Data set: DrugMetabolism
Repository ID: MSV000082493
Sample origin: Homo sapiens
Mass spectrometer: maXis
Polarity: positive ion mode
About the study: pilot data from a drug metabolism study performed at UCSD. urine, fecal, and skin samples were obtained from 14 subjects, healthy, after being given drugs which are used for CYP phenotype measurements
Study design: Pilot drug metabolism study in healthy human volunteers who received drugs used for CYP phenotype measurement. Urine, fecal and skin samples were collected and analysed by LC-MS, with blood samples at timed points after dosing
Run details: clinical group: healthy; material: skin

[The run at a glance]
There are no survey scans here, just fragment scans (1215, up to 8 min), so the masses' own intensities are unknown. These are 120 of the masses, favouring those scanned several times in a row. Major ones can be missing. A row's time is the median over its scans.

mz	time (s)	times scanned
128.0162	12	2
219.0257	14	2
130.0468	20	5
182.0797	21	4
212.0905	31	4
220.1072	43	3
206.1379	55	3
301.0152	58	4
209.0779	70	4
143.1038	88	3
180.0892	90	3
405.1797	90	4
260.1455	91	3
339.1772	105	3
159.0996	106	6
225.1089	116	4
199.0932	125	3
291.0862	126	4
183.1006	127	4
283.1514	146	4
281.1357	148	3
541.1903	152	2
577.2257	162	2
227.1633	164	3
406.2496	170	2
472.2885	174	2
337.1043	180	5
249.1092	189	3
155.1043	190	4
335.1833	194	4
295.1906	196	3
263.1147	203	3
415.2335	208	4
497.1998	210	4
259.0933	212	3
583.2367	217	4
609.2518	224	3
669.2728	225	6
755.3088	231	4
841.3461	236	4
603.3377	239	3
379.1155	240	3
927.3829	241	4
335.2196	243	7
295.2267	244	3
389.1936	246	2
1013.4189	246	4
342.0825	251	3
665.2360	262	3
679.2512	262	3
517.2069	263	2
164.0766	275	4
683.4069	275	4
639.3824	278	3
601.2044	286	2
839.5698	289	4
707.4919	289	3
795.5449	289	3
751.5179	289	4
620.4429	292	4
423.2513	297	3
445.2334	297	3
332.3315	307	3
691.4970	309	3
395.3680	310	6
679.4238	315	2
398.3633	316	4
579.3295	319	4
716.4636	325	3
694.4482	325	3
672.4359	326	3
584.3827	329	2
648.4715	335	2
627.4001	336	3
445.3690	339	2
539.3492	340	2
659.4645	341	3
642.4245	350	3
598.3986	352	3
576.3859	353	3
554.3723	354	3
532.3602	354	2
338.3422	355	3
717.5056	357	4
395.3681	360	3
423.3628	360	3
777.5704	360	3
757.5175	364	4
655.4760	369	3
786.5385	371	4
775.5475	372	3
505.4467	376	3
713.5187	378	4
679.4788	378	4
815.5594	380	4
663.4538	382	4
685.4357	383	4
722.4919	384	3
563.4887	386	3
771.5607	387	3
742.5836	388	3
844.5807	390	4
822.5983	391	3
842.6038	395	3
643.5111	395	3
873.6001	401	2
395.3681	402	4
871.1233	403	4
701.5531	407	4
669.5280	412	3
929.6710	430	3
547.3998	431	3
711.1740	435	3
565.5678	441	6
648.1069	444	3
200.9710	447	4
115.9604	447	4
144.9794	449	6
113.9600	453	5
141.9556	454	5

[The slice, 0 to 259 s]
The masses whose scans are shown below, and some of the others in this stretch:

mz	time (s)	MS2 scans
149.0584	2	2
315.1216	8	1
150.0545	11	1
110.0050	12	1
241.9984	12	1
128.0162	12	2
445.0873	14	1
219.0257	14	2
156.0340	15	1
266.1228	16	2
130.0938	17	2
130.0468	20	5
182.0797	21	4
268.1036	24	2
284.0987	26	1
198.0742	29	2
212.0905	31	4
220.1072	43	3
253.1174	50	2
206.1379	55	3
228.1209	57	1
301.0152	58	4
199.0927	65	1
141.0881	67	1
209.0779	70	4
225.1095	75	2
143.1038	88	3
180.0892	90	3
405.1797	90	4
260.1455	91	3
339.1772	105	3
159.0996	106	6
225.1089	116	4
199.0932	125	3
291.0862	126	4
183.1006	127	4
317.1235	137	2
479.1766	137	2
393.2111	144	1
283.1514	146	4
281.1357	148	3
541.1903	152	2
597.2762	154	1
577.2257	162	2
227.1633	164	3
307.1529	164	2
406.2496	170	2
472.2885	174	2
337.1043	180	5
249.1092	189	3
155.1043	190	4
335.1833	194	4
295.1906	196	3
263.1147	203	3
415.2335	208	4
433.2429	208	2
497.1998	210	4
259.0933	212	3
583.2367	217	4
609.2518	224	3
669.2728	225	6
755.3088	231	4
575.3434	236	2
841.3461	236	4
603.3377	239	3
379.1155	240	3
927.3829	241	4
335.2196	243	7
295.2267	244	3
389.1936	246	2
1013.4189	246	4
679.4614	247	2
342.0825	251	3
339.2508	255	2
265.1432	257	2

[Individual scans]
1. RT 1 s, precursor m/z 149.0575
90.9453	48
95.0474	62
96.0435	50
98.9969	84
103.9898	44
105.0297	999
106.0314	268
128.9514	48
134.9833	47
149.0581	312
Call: Ion C7H10NaO2+, likely [M+Na]+ of C7H10O2; structure open. This scan alone may not settle the call.
Peaks: m/z 105.0297 C5H6NaO+ loss of C2H4O | m/z 149.0581 precursor

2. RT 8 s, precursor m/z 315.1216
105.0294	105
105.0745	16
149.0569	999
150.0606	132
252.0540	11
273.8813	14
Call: Ion formula probably C18H19O5+. This scan alone may not settle the call. Much of the strong signal is not assigned to this ion.

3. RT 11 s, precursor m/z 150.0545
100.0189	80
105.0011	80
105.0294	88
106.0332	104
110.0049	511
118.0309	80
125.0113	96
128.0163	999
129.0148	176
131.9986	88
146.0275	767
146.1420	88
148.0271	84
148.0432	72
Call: Ion formula probably C8H8NO2+. This scan alone may not settle the call. Much of the strong signal is not assigned to this ion.

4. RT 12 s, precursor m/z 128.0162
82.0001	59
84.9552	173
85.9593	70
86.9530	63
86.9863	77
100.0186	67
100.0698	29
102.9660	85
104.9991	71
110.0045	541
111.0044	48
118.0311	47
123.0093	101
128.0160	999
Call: Tentatively Pyrithione, On1ccccc1=S (C5H5NOS, [M+H]+).

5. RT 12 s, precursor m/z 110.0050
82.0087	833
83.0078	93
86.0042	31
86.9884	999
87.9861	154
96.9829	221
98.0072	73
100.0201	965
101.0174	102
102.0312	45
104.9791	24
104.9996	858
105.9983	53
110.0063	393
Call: Elutes with scan 4, and the two masses fit one molecule, C5H5NOS, as [M+H]+ there and [M+H-H2O]+ here. So this ion is probably C5H4NS+.

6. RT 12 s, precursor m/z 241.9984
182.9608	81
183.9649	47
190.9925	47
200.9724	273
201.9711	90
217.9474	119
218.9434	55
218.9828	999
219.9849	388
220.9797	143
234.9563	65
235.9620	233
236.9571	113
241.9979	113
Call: Likely inorganic or metal-containing ion.

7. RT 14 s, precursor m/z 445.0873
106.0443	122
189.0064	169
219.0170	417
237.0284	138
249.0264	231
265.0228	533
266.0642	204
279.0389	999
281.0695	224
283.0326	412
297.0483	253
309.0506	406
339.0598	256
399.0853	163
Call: Likely metal adduct ion.

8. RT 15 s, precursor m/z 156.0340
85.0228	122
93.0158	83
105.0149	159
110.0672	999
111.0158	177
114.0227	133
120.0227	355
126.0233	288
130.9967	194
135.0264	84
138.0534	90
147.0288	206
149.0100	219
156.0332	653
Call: Mass differences fit CH2O to 126.0233, C2H2O to 114.0227.

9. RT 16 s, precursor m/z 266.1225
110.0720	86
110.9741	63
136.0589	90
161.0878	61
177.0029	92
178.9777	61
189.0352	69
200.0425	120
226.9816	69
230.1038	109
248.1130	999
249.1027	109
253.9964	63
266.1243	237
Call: Ion C10H20NO7+, likely [M+H]+ of C10H19NO7; structure open. This scan alone may not settle the call.
Peaks: m/z 136.0589 C4H10NO4+ | m/z 248.1130 C10H18NO6+ loss of H2O | m/z 266.1243 precursor

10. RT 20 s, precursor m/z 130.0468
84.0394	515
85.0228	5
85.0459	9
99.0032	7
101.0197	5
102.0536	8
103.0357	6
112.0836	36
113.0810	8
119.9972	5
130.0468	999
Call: Composition C3H9NNaO3+; not identified further. This scan alone may not settle the call.

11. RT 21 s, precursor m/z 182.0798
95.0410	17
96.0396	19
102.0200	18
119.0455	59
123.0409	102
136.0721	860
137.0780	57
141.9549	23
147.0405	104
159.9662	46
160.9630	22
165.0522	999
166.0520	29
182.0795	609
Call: Neutral formula C9H11NO3 ([M+H]+); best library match Tyrosine, SMILES NC(Cc1ccc(O)cc1)C(=O)O. Isomers are not excluded.
Peaks: m/z 165.0522 C9H9O3+ loss of NH3 | m/z 182.0795 precursor

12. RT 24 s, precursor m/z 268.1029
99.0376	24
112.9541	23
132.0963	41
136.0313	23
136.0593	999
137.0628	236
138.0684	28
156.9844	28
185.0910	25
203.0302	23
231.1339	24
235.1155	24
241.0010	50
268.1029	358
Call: Ion C10H14N5O4+, likely [M+H]+ of C10H13N5O4; structure open. This scan alone may not settle the call.
Peaks: m/z 136.0593 C4H10NO4+ | m/z 268.1029 precursor
Structure candidates for C10H13N5O4 [M+H]+, most likely first: Adenosine, Nc1ncnc2c1ncn2C1OC(CO)C(O)C1O (18%) | 2-(6-aminopurin-9-yl)-5-methoxyoxolane-3,4-diol, COC1OC(n2cnc3c(N)ncnc32)C(O)C1O (7%) | 2-(hydroxymethyl)-5-(2-imino-1H-purin-9-yl)oxolane-3,4-diol, N=c1nc2c(c[nH]1)ncn2C1OC(CO)C(O)C1O (3%) | something else (72%)

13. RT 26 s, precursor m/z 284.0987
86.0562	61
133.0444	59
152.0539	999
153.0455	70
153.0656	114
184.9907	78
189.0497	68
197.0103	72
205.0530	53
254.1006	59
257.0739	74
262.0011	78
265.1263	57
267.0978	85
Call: Ion C10H14N5O5+, likely [M+H]+ of C10H13N5O5; structure open.
Peaks: m/z 152.0539 C4H10NO5+ | m/z 153.0656 C7H9N2O2+ | m/z 189.0497 C6H9N2O5+ loss of C4H5N3

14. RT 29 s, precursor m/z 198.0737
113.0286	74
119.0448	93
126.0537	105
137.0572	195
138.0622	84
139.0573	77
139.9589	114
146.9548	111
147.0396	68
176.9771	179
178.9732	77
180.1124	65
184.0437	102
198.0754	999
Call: Ion formula probably C9H12NO4+. This scan alone may not settle the call.

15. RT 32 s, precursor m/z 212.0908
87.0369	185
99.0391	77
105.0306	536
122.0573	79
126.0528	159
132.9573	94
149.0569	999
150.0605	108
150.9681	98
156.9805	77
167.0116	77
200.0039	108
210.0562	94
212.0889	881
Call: Ion formula probably C10H14NO4+. This scan alone may not settle the call. Much of the strong signal is not assigned to this ion.

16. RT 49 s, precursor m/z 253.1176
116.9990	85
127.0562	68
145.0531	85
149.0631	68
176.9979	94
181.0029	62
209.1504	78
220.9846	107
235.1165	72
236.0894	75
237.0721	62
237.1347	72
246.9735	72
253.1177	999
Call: Ion formula probably C12H17N2O4+. This scan alone may not settle the call.

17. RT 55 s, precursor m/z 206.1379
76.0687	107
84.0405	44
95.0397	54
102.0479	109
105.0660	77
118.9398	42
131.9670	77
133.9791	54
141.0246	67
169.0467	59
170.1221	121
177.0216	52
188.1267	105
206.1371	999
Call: Composition C9H20NO4+; not identified further. This scan alone may not settle the call.

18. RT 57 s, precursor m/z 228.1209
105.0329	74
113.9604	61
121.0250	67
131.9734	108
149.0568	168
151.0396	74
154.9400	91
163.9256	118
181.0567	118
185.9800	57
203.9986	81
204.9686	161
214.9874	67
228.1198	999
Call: Ion formula probably C11H18NO4+. This scan alone may not settle the call.

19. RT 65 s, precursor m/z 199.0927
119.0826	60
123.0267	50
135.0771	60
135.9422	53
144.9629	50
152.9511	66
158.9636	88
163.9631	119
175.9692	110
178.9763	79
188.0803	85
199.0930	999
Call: Ion formula probably C8H16NaO4+. This ion alone may not settle the call.

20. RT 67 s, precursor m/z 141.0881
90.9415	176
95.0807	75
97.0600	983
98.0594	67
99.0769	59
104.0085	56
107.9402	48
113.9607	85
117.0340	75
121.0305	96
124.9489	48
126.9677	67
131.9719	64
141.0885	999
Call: Ion formula probably C6H14NaO2+. This scan alone may not settle the call.

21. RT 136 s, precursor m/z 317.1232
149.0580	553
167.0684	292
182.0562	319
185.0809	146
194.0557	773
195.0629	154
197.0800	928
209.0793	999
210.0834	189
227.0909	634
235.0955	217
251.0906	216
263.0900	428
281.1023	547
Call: Composition C14H21O8+; not identified further. Possibly formed in the source.
Peaks: m/z 149.0580 C9H9O2+ | m/z 167.0684 C9H11O3+ | m/z 185.0809 C9H13O4+ | m/z 195.0629 C10H11O4+ | m/z 197.0800 C10H13O4+ | m/z 209.0793 C11H13O4+ | m/z 227.0909 C11H15O5+ loss of C3H6O3 | m/z 235.0955 C13H15O4+ | m/z 251.0906 C13H15O5+ | m/z 263.0900 C14H15O5+ loss of 3 H2O | m/z 281.1023 C14H17O6+ loss of 2 H2O

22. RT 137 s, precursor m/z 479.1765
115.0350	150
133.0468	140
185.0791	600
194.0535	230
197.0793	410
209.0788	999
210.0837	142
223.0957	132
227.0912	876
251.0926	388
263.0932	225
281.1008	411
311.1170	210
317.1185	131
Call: [M+H]+ of C20H30O13. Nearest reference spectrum Kelampayoside A, COc1cc(OC2OC(COC3OCC(O)(CO)C3O)C(O)C(O)C2O)cc(OC)c1OC; the fit is partial, so an isomer is as likely. (Organic oxygen compounds > Organooxygen compounds).
Peaks: m/z 185.0791 C9H13O4+ | m/z 197.0793 C10H13O4+ | m/z 209.0788 C11H13O4+ | m/z 223.0957 C12H15O4+ | m/z 227.0912 C11H15O5+ | m/z 251.0926 C13H15O5+ | m/z 281.1008 C14H17O6+

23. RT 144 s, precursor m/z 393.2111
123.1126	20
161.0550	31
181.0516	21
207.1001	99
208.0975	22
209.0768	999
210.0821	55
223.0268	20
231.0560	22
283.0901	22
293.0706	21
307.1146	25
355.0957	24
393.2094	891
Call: Composition C16H34NaO9+; not identified further. This ion alone may not settle the call.

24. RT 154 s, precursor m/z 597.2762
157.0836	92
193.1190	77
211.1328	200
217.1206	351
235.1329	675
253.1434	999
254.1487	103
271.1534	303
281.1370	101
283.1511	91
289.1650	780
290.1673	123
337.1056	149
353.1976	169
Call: Ion C26H45O15+, likely [M+H]+ of C26H44O15; structure open.
Peaks: m/z 157.0836 C8H13O3+ | m/z 211.1328 C12H19O3+ | m/z 217.1206 C14H17O2+ | m/z 235.1329 C14H19O3+ | m/z 253.1434 C14H21O4+ | m/z 271.1534 C14H23O5+ | m/z 281.1370 C15H21O5+ | m/z 283.1511 C15H23O5+ | m/z 289.1650 C14H25O6+ | m/z 353.1976 C19H29O6+

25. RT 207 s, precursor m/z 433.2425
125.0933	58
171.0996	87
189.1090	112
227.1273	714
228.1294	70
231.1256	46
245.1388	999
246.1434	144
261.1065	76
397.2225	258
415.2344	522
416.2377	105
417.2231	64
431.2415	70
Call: Ion formula probably C21H37O9+.
Peaks: m/z 171.0996 C9H15O3+ | m/z 227.1273 C12H19O4+ | m/z 245.1388 C12H21O5+ | m/z 397.2225 C21H33O7+ loss of 2 H2O | m/z 415.2344 C21H35O8+ loss of H2O

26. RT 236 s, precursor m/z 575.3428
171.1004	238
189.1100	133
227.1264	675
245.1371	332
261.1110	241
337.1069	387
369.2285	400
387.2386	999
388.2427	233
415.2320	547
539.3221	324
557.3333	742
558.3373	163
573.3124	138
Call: Ion C29H51O11+, likely [M+H]+ of C29H50O11; structure open. Likely class: Glycerolipids.
Peaks: m/z 171.1004 C9H15O3+ | m/z 189.1100 C9H17O4+ | m/z 227.1264 C12H19O4+ | m/z 245.1371 C12H21O5+ | m/z 261.1110 C15H17O4+ | m/z 369.2285 C20H33O6+ | m/z 387.2386 C20H35O7+ | m/z 415.2320 C21H35O8+ | m/z 539.3221 C29H47O9+ loss of 2 H2O | m/z 557.3333 C29H49O10+ loss of H2O

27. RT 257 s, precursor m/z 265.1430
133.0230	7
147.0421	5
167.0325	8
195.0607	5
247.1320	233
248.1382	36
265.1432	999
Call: Composition C15H21O4+; not identified further.
Peaks: m/z 247.1320 C15H19O3+ loss of H2O | m/z 265.1432 precursor

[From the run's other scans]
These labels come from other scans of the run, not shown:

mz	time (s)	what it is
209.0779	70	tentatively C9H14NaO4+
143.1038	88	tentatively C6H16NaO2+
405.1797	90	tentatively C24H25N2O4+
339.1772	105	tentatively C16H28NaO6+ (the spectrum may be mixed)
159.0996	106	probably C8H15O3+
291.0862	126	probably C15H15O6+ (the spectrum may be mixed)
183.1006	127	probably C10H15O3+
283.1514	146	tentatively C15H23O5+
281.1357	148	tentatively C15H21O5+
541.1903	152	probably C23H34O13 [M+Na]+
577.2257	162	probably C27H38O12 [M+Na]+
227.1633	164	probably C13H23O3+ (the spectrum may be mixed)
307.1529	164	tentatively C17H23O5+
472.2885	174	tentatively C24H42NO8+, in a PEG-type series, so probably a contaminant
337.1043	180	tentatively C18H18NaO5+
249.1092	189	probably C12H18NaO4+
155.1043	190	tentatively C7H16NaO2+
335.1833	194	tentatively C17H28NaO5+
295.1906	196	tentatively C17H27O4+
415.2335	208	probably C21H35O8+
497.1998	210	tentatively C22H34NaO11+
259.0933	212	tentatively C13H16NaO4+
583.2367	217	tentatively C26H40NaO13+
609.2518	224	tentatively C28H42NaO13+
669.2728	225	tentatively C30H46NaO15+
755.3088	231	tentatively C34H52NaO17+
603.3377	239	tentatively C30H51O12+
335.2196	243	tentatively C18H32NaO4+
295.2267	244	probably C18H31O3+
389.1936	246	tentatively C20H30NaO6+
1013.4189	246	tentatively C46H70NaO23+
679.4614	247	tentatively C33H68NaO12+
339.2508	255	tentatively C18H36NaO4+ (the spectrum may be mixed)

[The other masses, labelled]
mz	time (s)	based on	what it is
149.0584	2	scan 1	probably C7H10O2 [M+Na]+
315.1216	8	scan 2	tentatively C18H19O5+ (the spectrum may be mixed)
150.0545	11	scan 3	tentatively C8H8NO2+ (the spectrum may be mixed)
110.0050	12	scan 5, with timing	probably [M+H-H2O]+ of the molecule that gives 128.0162 (tentatively Pyrithione)
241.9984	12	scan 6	probably an inorganic or metal-containing ion
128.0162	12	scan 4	tentatively Pyrithione, C5H5NOS [M+H]+
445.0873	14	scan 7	probably a metal adduct ion
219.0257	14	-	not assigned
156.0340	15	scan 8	not assigned
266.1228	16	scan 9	probably C10H19NO7 [M+H]+
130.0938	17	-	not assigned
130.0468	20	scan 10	probably C3H9NNaO3+
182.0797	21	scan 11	putatively Tyrosine, C9H11NO3 [M+H]+
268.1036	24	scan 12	probably C10H13N5O4 [M+H]+
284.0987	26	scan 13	probably C10H13N5O5 [M+H]+
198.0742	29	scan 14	tentatively C9H12NO4+
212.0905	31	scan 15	tentatively C10H14NO4+ (the spectrum may be mixed)
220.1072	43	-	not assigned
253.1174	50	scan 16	tentatively C12H17N2O4+
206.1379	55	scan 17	probably C9H20NO4+
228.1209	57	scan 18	tentatively C11H18NO4+
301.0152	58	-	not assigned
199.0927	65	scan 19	tentatively C8H16NaO4+
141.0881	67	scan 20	tentatively C6H14NaO2+
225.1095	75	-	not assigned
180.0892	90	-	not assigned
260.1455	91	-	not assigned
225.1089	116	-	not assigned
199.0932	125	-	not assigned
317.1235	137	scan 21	C14H21O8+
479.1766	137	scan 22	tentatively Kelampayoside A or an isomer, C20H30O13 [M+H]+
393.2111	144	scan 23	probably C16H34NaO9+
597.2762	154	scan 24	probably C26H44O15 [M+H]+
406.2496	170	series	probably a PEG-type polymer or detergent, in a series with steps of C2H4O
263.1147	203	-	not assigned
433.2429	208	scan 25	tentatively C21H37O9+
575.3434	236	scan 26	probably C29H50O11 [M+H]+
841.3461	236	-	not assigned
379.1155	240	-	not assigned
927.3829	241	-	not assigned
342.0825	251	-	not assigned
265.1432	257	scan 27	C15H21O4+

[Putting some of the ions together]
- At 12 s, 2 masses probably come from one molecule, tentatively Pyrithione (C5H5NOS): 128.0162 [M+H]+ and 110.0050 [M+H-H2O]+.